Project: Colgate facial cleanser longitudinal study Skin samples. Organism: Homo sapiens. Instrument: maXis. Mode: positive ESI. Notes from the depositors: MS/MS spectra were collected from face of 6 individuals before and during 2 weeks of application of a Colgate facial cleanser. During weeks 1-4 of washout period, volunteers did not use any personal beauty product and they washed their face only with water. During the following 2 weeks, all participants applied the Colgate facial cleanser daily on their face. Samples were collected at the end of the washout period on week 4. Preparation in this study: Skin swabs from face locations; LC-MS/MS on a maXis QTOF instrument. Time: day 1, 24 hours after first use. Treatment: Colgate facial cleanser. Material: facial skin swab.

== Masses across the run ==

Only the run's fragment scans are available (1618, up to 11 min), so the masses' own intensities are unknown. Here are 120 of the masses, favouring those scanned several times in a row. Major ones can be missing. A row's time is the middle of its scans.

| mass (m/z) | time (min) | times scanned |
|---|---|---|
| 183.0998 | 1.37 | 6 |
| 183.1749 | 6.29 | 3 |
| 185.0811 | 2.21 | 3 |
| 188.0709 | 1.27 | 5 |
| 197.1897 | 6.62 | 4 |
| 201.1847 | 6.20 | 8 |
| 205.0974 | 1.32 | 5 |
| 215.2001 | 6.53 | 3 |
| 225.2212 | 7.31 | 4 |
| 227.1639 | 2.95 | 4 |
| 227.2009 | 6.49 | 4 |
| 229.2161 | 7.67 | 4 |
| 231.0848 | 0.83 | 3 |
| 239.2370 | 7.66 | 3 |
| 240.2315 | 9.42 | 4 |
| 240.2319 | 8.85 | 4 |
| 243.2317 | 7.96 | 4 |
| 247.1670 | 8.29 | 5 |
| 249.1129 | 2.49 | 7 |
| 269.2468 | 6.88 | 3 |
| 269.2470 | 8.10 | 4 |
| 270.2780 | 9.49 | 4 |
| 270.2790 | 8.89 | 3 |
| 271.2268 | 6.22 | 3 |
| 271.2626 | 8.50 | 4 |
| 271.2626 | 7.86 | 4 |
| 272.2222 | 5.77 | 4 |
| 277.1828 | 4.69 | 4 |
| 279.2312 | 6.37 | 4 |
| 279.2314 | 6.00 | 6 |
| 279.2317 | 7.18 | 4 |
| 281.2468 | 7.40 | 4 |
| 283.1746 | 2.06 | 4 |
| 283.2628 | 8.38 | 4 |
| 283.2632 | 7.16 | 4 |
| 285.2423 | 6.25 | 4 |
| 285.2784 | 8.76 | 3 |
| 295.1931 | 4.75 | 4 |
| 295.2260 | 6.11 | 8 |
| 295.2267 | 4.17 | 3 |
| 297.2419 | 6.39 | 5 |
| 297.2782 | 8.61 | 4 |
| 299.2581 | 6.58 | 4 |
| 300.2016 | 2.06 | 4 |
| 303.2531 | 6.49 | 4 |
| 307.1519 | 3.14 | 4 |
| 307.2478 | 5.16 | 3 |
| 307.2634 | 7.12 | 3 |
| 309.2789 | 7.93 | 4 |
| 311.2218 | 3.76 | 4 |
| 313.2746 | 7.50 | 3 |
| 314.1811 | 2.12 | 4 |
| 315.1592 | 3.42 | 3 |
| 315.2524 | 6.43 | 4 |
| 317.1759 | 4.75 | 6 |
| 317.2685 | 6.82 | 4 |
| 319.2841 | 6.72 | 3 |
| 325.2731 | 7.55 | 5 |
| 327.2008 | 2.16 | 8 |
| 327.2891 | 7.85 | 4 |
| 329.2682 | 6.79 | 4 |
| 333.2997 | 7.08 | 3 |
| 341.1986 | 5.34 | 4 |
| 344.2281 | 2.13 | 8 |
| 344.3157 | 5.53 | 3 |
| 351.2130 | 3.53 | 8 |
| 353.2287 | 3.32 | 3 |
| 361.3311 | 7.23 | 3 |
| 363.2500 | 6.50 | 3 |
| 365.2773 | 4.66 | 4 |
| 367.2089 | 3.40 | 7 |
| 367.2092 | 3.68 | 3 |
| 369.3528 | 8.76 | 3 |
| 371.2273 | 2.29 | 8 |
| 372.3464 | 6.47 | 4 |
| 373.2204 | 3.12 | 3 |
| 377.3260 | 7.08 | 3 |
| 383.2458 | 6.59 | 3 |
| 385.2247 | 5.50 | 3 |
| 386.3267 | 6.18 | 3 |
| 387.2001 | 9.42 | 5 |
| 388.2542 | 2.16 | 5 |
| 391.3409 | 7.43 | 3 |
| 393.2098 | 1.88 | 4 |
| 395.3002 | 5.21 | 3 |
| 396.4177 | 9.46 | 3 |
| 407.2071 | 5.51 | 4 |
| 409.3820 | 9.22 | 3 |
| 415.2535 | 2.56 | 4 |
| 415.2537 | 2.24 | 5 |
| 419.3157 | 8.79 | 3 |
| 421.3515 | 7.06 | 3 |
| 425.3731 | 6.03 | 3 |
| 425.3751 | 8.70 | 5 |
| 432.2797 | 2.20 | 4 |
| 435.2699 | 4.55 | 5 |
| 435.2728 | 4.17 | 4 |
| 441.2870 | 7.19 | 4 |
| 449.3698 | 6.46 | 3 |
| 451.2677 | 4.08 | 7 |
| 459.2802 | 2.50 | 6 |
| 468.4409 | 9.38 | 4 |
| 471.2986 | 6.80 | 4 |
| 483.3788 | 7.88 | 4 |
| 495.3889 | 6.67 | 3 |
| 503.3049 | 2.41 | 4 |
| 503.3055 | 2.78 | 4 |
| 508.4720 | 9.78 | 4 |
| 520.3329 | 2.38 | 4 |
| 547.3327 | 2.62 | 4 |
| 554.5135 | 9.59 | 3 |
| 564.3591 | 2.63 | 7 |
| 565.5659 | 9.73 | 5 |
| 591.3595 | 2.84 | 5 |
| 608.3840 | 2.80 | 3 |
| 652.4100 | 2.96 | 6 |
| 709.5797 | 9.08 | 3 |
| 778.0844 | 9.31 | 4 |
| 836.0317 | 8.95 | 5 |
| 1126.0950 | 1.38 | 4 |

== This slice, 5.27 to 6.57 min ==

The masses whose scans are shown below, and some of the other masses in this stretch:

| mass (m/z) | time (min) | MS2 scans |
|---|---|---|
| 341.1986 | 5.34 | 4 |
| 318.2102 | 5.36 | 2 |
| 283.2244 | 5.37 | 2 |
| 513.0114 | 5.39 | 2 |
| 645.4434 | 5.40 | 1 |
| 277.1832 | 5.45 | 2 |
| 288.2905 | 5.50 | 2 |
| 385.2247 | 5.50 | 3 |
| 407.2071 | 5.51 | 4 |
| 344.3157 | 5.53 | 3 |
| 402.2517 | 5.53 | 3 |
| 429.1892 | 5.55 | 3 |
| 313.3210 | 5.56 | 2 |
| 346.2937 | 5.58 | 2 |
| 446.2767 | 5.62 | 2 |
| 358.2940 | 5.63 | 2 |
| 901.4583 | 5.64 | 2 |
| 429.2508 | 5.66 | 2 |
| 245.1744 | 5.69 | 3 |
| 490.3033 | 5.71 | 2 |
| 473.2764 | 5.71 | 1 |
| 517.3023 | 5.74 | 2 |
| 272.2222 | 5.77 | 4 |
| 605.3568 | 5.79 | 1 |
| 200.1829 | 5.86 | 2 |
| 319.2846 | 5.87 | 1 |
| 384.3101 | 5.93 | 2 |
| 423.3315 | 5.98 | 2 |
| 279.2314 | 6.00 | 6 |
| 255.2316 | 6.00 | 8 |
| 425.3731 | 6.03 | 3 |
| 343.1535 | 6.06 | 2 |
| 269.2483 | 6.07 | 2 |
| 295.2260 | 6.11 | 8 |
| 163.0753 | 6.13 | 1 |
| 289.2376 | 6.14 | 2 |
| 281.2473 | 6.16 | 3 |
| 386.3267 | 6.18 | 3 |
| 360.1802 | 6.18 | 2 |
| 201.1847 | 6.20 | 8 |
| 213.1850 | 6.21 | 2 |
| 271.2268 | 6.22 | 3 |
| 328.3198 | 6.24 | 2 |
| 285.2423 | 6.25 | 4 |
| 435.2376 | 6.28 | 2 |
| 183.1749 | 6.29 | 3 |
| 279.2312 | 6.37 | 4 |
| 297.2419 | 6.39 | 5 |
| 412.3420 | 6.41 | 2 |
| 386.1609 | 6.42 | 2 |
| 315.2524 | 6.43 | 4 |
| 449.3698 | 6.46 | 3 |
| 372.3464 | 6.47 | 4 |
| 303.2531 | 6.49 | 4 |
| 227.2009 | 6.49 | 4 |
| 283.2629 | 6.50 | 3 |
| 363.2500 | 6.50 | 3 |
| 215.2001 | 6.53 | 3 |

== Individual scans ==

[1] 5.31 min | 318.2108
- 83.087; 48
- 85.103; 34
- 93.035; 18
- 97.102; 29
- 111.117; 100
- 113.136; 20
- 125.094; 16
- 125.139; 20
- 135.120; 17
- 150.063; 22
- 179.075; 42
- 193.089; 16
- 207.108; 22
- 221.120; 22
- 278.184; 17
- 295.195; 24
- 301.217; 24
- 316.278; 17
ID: Best ion formula, uncertain: C16H32NO3S+. A better scan would help confirm this. Some main peaks are unassigned, so the spectrum may be mixed.

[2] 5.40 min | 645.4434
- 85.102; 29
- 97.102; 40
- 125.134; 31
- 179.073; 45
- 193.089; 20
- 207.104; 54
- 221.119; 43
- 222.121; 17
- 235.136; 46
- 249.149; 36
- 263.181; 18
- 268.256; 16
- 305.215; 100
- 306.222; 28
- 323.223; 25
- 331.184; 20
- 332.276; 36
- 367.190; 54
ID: Composition C32H69O8S2+; not identified further. Estimated probability 0.95.
Peak assignments: 305.215 C16H33O3S+; 249.149 C15H21O3+; 235.136 C11H23O3S+; 207.104 C9H19O3S+; 193.089 C8H17O3S+; 179.073 C7H15O3S+; 97.102 C7H13+; 85.102 C6H13+

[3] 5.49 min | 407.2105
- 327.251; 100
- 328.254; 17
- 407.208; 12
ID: Ion C17H36NaO7S+, likely [M+Na]+ of C17H36O7S; structure open. Estimated probability 0.93. Class: Organic sulfuric acids and derivatives.
Peak assignments: 407.208 precursor; 327.251 C17H36NaO4+
Candidates for C17H36O7S [M+Na]+, with the chance of each: 2-[2-(2-undecoxyethoxy)ethoxy]ethyl hydrogen sulfate, CCCCCCCCCCCOCCOCCOCCOS(=O)(=O)O: 0.45; other: 0.55

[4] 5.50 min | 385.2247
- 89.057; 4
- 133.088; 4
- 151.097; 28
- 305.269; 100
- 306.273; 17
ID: Comes out with scan 3, and together they fit one molecule, C17H36O7S, as [M+Na]+ there and [M+H]+ here. Tentatively 2-[2-(2-undecoxyethoxy)ethoxy]ethyl hydrogen sulfate, CCCCCCCCCCCOCCOCCOCCOS(=O)(=O)O or a related isomer (C17H36O7S, [M+H]+). Estimated probability 0.62. Class: Organic sulfuric acids and derivatives.
Peak assignments: 305.269 C17H37O4+; 151.097 C6H15O4+

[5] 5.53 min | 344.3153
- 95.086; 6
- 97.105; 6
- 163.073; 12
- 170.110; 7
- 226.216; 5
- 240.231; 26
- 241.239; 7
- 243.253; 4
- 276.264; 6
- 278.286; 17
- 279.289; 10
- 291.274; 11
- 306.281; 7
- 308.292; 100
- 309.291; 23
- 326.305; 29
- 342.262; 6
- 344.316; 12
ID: Ion C20H42NO3+, likely [M+H]+ of C20H41NO3; structure open. Estimated probability 0.92.
Peak assignments: 344.316 precursor; 326.305 C20H40NO2+; 308.292 C20H38NO+; 278.286 C19H36N+; 240.231 C15H30NO+; 226.216 C14H28NO+; 95.086 C7H11+

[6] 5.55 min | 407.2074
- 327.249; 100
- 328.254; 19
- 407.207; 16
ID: Elutes with scan 4, and the two masses fit one molecule, C17H36O7S, as [M+H]+ there and [M+Na]+ here. That would make the ion C17H36NaO7S+.
Peak assignments: 407.207 precursor; 327.249 C17H36NaO4+
Candidates for C17H36O7S [M+Na]+, with the chance of each: 2-[2-(2-undecoxyethoxy)ethoxy]ethyl hydrogen sulfate, CCCCCCCCCCCOCCOCCOCCOS(=O)(=O)O: 0.46; other: 0.54

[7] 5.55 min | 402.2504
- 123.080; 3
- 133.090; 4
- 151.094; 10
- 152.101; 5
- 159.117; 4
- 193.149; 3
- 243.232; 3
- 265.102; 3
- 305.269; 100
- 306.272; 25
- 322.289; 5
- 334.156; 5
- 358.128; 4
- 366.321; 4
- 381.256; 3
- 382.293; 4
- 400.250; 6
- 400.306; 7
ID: Comes out with scan 4, and together they fit one molecule, C17H36O7S, as [M+H]+ there and [M+NH4]+ here. So this ion is probably C17H40NO7S+.
Peak assignments: 305.269 C17H37O4+

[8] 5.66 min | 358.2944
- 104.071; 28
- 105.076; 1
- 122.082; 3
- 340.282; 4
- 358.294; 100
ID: Composition C20H40NO4+; not identified further. Estimated probability 0.99. Class: Fatty Acyls.
Peak assignments: 358.294 precursor; 340.282 C20H38NO3+; 122.082 C4H12NO3+; 104.071 C4H10NO2+

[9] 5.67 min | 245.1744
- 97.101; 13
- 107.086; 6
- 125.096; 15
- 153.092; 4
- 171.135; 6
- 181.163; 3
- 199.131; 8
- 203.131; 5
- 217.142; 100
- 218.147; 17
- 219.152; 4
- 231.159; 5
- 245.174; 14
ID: C13H24O4, [M+H]+: Diethyl azelate or an isomer (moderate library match). CCOC(=O)CCCCCCCC(=O)OCC.
Peak assignments: 245.174 precursor; 217.142 C11H21O4+; 199.131 C11H19O3+; 125.096 C8H13O+; 107.086 C8H11+; 97.101 C7H13+

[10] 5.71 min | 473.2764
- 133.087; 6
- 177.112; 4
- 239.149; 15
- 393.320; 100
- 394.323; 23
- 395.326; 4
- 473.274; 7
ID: Ion C21H45O9S+, likely [M+H]+ of C21H44O9S; structure open. Estimated probability 0.91. Class: Organic sulfuric acids and derivatives.
Peak assignments: 473.274 precursor; 393.320 C21H45O6+; 239.149 C10H23O6+; 177.112 C8H17O4+; 133.087 C6H13O3+
Candidates for C21H44O9S [M+H]+, with the chance of each: CCCCCCCCCCCOCCOCCOCCOCCOCCOS(=O)(=O)O (in silico): 0.20; other: 0.80

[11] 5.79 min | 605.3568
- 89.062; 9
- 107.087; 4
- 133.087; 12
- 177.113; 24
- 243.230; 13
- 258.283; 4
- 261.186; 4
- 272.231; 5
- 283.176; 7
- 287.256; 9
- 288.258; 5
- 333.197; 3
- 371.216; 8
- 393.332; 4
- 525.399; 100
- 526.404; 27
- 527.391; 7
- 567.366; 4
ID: Ion C27H57O12S+, likely [M+H]+ of C27H56O12S; structure open. Estimated probability 0.91. Class: Organic sulfuric acids and derivatives.
Peak assignments: 525.399 C27H57O9+; 287.256 C17H35O3+; 283.176 C12H27O7+; 243.230 C15H31O2+; 177.113 C8H17O4+; 133.087 C6H13O3+
Candidates for C27H56O12S [M+H]+, with the chance of each: CCCCCCCCCCCOCCOCCOCCOCCOCCOCCOCCOCCOS(=O)(=O)O (in silico): 0.22; other: 0.78

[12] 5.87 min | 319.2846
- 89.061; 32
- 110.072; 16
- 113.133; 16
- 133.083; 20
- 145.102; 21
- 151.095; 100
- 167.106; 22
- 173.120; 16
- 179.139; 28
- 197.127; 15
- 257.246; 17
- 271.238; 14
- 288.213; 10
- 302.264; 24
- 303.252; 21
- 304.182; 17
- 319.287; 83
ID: Ion C18H39O4+, likely [M+H]+ of C18H38O4; structure open. Estimated probability 0.94.
Peak assignments: 319.287 precursor; 303.252 C17H35O4+; 257.246 C16H33O2+; 151.095 C6H15O4+; 113.133 C8H17+

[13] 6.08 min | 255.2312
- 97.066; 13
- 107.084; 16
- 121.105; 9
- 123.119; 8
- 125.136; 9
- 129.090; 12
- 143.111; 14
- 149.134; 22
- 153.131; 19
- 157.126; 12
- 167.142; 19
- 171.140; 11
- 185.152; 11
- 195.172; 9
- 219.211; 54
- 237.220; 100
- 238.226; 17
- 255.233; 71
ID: Composition C16H31O2+; not identified further. Estimated probability 0.99. Class: Lactones.
Peak assignments: 255.233 precursor; 237.220 C16H29O+; 219.211 C16H27+; 185.152 C11H21O2+; 167.142 C11H19O+; 129.090 C7H13O2+
Candidates for C16H30O2 [M+H]+, with the chance of each: 5-hexadecanolide, CCCCCCCCCCCC1CCCC(=O)O1: 0.10; 5-Dodecyldihydro-2(3H)-furanone, CCCCCCCCCCCCC1CCC(=O)O1: 0.04; other: 0.86

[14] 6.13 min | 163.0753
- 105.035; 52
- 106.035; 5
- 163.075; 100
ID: Composition C10H11O2+; not identified further. Possibly formed in the source. Estimated probability 0.95.
Peak assignments: 163.075 precursor; 105.035 C7H5O+

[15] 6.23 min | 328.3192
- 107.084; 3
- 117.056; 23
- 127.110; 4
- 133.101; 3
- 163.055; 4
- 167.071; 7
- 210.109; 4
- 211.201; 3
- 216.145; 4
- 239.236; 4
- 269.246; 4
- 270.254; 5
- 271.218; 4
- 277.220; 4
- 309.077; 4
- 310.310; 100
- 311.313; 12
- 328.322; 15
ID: Composition C20H42NO2+; not identified further. Estimated probability 0.93.
Peak assignments: 328.322 precursor; 310.310 C20H40NO+; 239.236 C16H31O+
Candidates for C20H41NO2 [M+H]+, with the chance of each: N,N-Dimethylsphingosine, CCCCCCCCCCCCCC=CC(O)C(CO)N(C)C: 0.10; 6-(tetradecylamino)hexanoic acid, CCCCCCCCCCCCCCNCCCCCC(=O)O: 0.04; other: 0.86

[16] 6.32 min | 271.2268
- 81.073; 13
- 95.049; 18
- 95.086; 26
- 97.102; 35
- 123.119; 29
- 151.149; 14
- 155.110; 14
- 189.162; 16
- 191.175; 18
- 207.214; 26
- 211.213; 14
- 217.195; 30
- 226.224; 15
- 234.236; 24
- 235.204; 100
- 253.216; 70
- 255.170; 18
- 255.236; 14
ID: Composition C16H31O3+; not identified further. Estimated probability 0.96.
Peak assignments: 253.216 C16H29O2+; 235.204 C16H27O+; 217.195 C16H25+; 189.162 C14H21+; 97.102 C7H13+; 95.086 C7H11+; 95.049 C6H7O+
Candidates for C16H30O3 [M+H]+, with the chance of each: 8-Oxohexadecanoic acid, CCCCCCCCC(=O)CCCCCCC(=O)O: 0.10; 10-keto palmitic acid, CCCCCCC(=O)CCCCCCCCC(=O)O: 0.05; 9-Oxohexadecanoic acid, CCCCCCCC(=O)CCCCCCCC(=O)O: 0.03; other: 0.82

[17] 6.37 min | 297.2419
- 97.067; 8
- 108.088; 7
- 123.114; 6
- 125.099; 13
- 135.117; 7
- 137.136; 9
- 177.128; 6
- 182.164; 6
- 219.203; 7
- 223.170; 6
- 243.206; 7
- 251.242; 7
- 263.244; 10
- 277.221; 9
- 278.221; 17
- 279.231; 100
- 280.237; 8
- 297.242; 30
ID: Composition C18H33O3+; not identified further. Estimated probability 1.00.
Peak assignments: 297.242 precursor; 279.231 C18H31O2+; 223.170 C14H23O2+; 135.117 C10H15+

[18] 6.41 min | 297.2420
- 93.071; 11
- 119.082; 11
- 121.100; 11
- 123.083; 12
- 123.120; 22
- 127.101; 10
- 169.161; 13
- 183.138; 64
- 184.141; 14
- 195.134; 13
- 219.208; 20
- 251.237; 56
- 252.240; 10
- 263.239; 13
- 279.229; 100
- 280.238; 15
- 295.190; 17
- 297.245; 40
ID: Composition C18H33O3+; not identified further. Estimated probability 0.99.
Peak assignments: 297.245 precursor; 279.229 C18H31O2+; 251.237 C17H31O+; 183.138 C11H19O2+

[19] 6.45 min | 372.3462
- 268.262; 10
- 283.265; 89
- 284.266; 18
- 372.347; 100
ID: Composition C22H46NO3+; not identified further. Estimated probability 0.98.
Peak assignments: 372.347 precursor; 283.265 C18H35O2+; 268.262 C17H34NO+

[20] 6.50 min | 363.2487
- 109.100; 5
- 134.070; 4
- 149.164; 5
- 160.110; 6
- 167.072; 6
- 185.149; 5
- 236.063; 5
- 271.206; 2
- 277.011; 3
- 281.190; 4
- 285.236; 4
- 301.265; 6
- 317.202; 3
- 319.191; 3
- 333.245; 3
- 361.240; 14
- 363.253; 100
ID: Best ion formula, uncertain: C20H36NaO4+. A better scan would help confirm this.

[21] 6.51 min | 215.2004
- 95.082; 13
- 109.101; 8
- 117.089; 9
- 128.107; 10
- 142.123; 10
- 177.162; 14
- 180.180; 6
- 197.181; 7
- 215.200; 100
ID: Composition C13H27O2+; not identified further. A better scan would help confirm this.

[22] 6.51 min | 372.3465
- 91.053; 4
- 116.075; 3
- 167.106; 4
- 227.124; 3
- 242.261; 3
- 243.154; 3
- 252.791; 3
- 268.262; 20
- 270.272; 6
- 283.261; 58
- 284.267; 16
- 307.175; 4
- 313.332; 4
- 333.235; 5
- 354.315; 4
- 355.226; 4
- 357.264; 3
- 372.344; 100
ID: Composition C22H46NO3+; not identified further. Estimated probability 0.90.
Peak assignments: 372.344 precursor; 283.261 C18H35O2+; 268.262 C17H34NO+; 167.106 C10H15O2+

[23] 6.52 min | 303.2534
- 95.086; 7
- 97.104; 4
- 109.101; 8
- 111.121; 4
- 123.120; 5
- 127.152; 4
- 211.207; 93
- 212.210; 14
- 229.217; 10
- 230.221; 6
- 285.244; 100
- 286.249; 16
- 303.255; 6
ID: MG 14:0, C17H34O4, [M+H]+ (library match).
Peak assignments: 303.255 precursor; 285.244 C17H33O3+; 229.217 C14H29O2+; 109.101 C8H13+; 95.086 C7H11+

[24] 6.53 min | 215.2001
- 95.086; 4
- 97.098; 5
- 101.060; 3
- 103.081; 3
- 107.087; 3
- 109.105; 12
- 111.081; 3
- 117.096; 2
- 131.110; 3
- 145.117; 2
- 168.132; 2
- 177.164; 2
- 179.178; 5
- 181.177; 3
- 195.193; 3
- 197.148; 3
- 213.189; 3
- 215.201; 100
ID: Ion C13H27O2+, likely [M+H]+ of C13H26O2; structure open.

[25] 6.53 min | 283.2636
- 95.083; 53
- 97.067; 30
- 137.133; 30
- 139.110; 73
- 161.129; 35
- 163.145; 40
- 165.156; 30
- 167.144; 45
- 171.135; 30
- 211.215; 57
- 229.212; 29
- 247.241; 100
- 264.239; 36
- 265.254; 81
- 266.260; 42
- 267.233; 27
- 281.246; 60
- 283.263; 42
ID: Composition C18H35O2+; not identified further.

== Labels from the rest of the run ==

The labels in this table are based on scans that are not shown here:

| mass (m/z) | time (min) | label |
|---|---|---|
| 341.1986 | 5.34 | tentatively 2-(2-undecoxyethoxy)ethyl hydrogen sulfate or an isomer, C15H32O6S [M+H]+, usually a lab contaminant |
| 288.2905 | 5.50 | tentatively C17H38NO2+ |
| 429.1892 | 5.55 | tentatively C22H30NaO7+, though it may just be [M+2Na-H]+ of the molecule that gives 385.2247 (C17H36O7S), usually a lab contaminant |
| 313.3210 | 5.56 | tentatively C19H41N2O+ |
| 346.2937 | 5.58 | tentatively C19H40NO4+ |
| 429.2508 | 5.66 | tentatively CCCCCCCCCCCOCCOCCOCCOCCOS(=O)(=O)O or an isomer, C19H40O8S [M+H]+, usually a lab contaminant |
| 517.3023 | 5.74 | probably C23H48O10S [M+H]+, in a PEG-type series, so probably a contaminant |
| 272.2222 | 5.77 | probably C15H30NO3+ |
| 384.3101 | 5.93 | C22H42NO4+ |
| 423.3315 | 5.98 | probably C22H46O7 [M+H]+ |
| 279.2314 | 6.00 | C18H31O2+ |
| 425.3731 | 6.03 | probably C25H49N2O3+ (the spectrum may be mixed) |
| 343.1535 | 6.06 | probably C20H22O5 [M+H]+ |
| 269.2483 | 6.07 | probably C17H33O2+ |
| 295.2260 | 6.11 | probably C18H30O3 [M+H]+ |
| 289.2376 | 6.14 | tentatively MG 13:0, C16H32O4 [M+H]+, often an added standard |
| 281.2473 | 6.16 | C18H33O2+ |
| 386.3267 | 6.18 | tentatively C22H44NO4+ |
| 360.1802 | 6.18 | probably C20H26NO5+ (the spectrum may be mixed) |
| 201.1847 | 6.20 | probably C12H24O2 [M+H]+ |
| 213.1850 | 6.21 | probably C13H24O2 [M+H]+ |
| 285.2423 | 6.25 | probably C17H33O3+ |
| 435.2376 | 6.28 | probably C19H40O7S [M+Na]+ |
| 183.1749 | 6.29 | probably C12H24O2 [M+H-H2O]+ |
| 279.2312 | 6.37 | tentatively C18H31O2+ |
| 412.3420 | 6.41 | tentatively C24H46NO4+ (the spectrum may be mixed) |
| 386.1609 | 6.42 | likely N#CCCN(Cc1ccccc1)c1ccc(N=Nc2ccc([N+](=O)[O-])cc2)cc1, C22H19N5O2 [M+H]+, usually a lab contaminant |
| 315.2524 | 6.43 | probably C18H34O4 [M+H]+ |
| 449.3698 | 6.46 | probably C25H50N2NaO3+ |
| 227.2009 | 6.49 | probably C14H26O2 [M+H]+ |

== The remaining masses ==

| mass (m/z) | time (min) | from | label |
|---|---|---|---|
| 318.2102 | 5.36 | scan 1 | tentatively C16H32NO3S+ (the spectrum may be mixed) |
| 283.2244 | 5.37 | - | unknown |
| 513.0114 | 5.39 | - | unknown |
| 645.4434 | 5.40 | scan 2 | C32H69O8S2+ |
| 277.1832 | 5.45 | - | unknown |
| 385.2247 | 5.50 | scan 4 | tentatively 2-[2-(2-undecoxyethoxy)ethoxy]ethyl hydrogen sulfate or an isomer, C17H36O7S [M+H]+, usually a lab contaminant |
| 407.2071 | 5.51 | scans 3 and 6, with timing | probably [M+Na]+ of the molecule that gives 385.2247 (C17H36O7S), usually a lab contaminant |
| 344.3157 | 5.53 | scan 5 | probably C20H41NO3 [M+H]+ |
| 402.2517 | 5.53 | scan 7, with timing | probably [M+NH4]+ of the molecule that gives 385.2247 (C17H36O7S), usually a lab contaminant |
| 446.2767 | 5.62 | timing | probably [M+NH4]+ of the molecule that gives 429.2508 (tentatively CCCCCCCCCCCOCCOCCOCCOCCOS(=O)(=O)O or an isomer), usually a lab contaminant |
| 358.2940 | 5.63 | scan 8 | C20H40NO4+ |
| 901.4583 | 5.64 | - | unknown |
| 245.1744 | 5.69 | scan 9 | tentatively Diethyl azelate or an isomer, C13H24O4 [M+H]+, usually a lab contaminant |
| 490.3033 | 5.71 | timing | probably [M+NH4]+ of the molecule that gives 473.2764 (C21H44O9S), in a PEG-type series, so probably a contaminant |
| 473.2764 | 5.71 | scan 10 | probably C21H44O9S [M+H]+, in a PEG-type series, so probably a contaminant |
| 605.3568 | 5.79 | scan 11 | probably C27H56O12S [M+H]+ |
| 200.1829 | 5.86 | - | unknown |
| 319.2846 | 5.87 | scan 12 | probably C18H38O4 [M+H]+ |
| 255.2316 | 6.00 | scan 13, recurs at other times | C16H31O2+ (perhaps background, or a peak's tail) |
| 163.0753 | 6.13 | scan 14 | C10H11O2+ |
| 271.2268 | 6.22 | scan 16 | C16H31O3+ |
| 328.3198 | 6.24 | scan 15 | C20H42NO2+ |
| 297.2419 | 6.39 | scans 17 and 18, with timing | probably [M+H-H2O]+ of the molecule that gives 315.2524 (C18H34O4) |
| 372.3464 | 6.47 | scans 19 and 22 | C22H46NO3+ |
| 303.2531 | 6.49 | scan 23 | putatively MG 14:0, C17H34O4 [M+H]+ |
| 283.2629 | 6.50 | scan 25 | probably C18H35O2+ |
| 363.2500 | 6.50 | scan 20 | tentatively C20H36NaO4+ |
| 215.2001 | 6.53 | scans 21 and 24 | probably C13H26O2 [M+H]+ |

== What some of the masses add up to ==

- At 5.50 min, 3 masses probably come from one molecule, tentatively 2-[2-(2-undecoxyethoxy)ethoxy]ethyl hydrogen sulfate or an isomer (C17H36O7S), usually a lab contaminant: 385.2247 [M+H]+, 407.2071 [M+Na]+ and 402.2517 [M+NH4]+.
- At 5.66 min, 2 masses probably come from one molecule, tentatively CCCCCCCCCCCOCCOCCOCCOCCOS(=O)(=O)O or an isomer (C19H40O8S), usually a lab contaminant: 429.2508 [M+H]+ and 446.2767 [M+NH4]+.
- At 5.71 min, 2 masses probably come from one molecule, C21H44O9S, in a PEG-type series, so probably a contaminant: 473.2764 [M+H]+ and 490.3033 [M+NH4]+.
- At 6.43 min, 2 masses probably come from one molecule, C18H34O4: 315.2524 [M+H]+ and 297.2419 [M+H-H2O]+.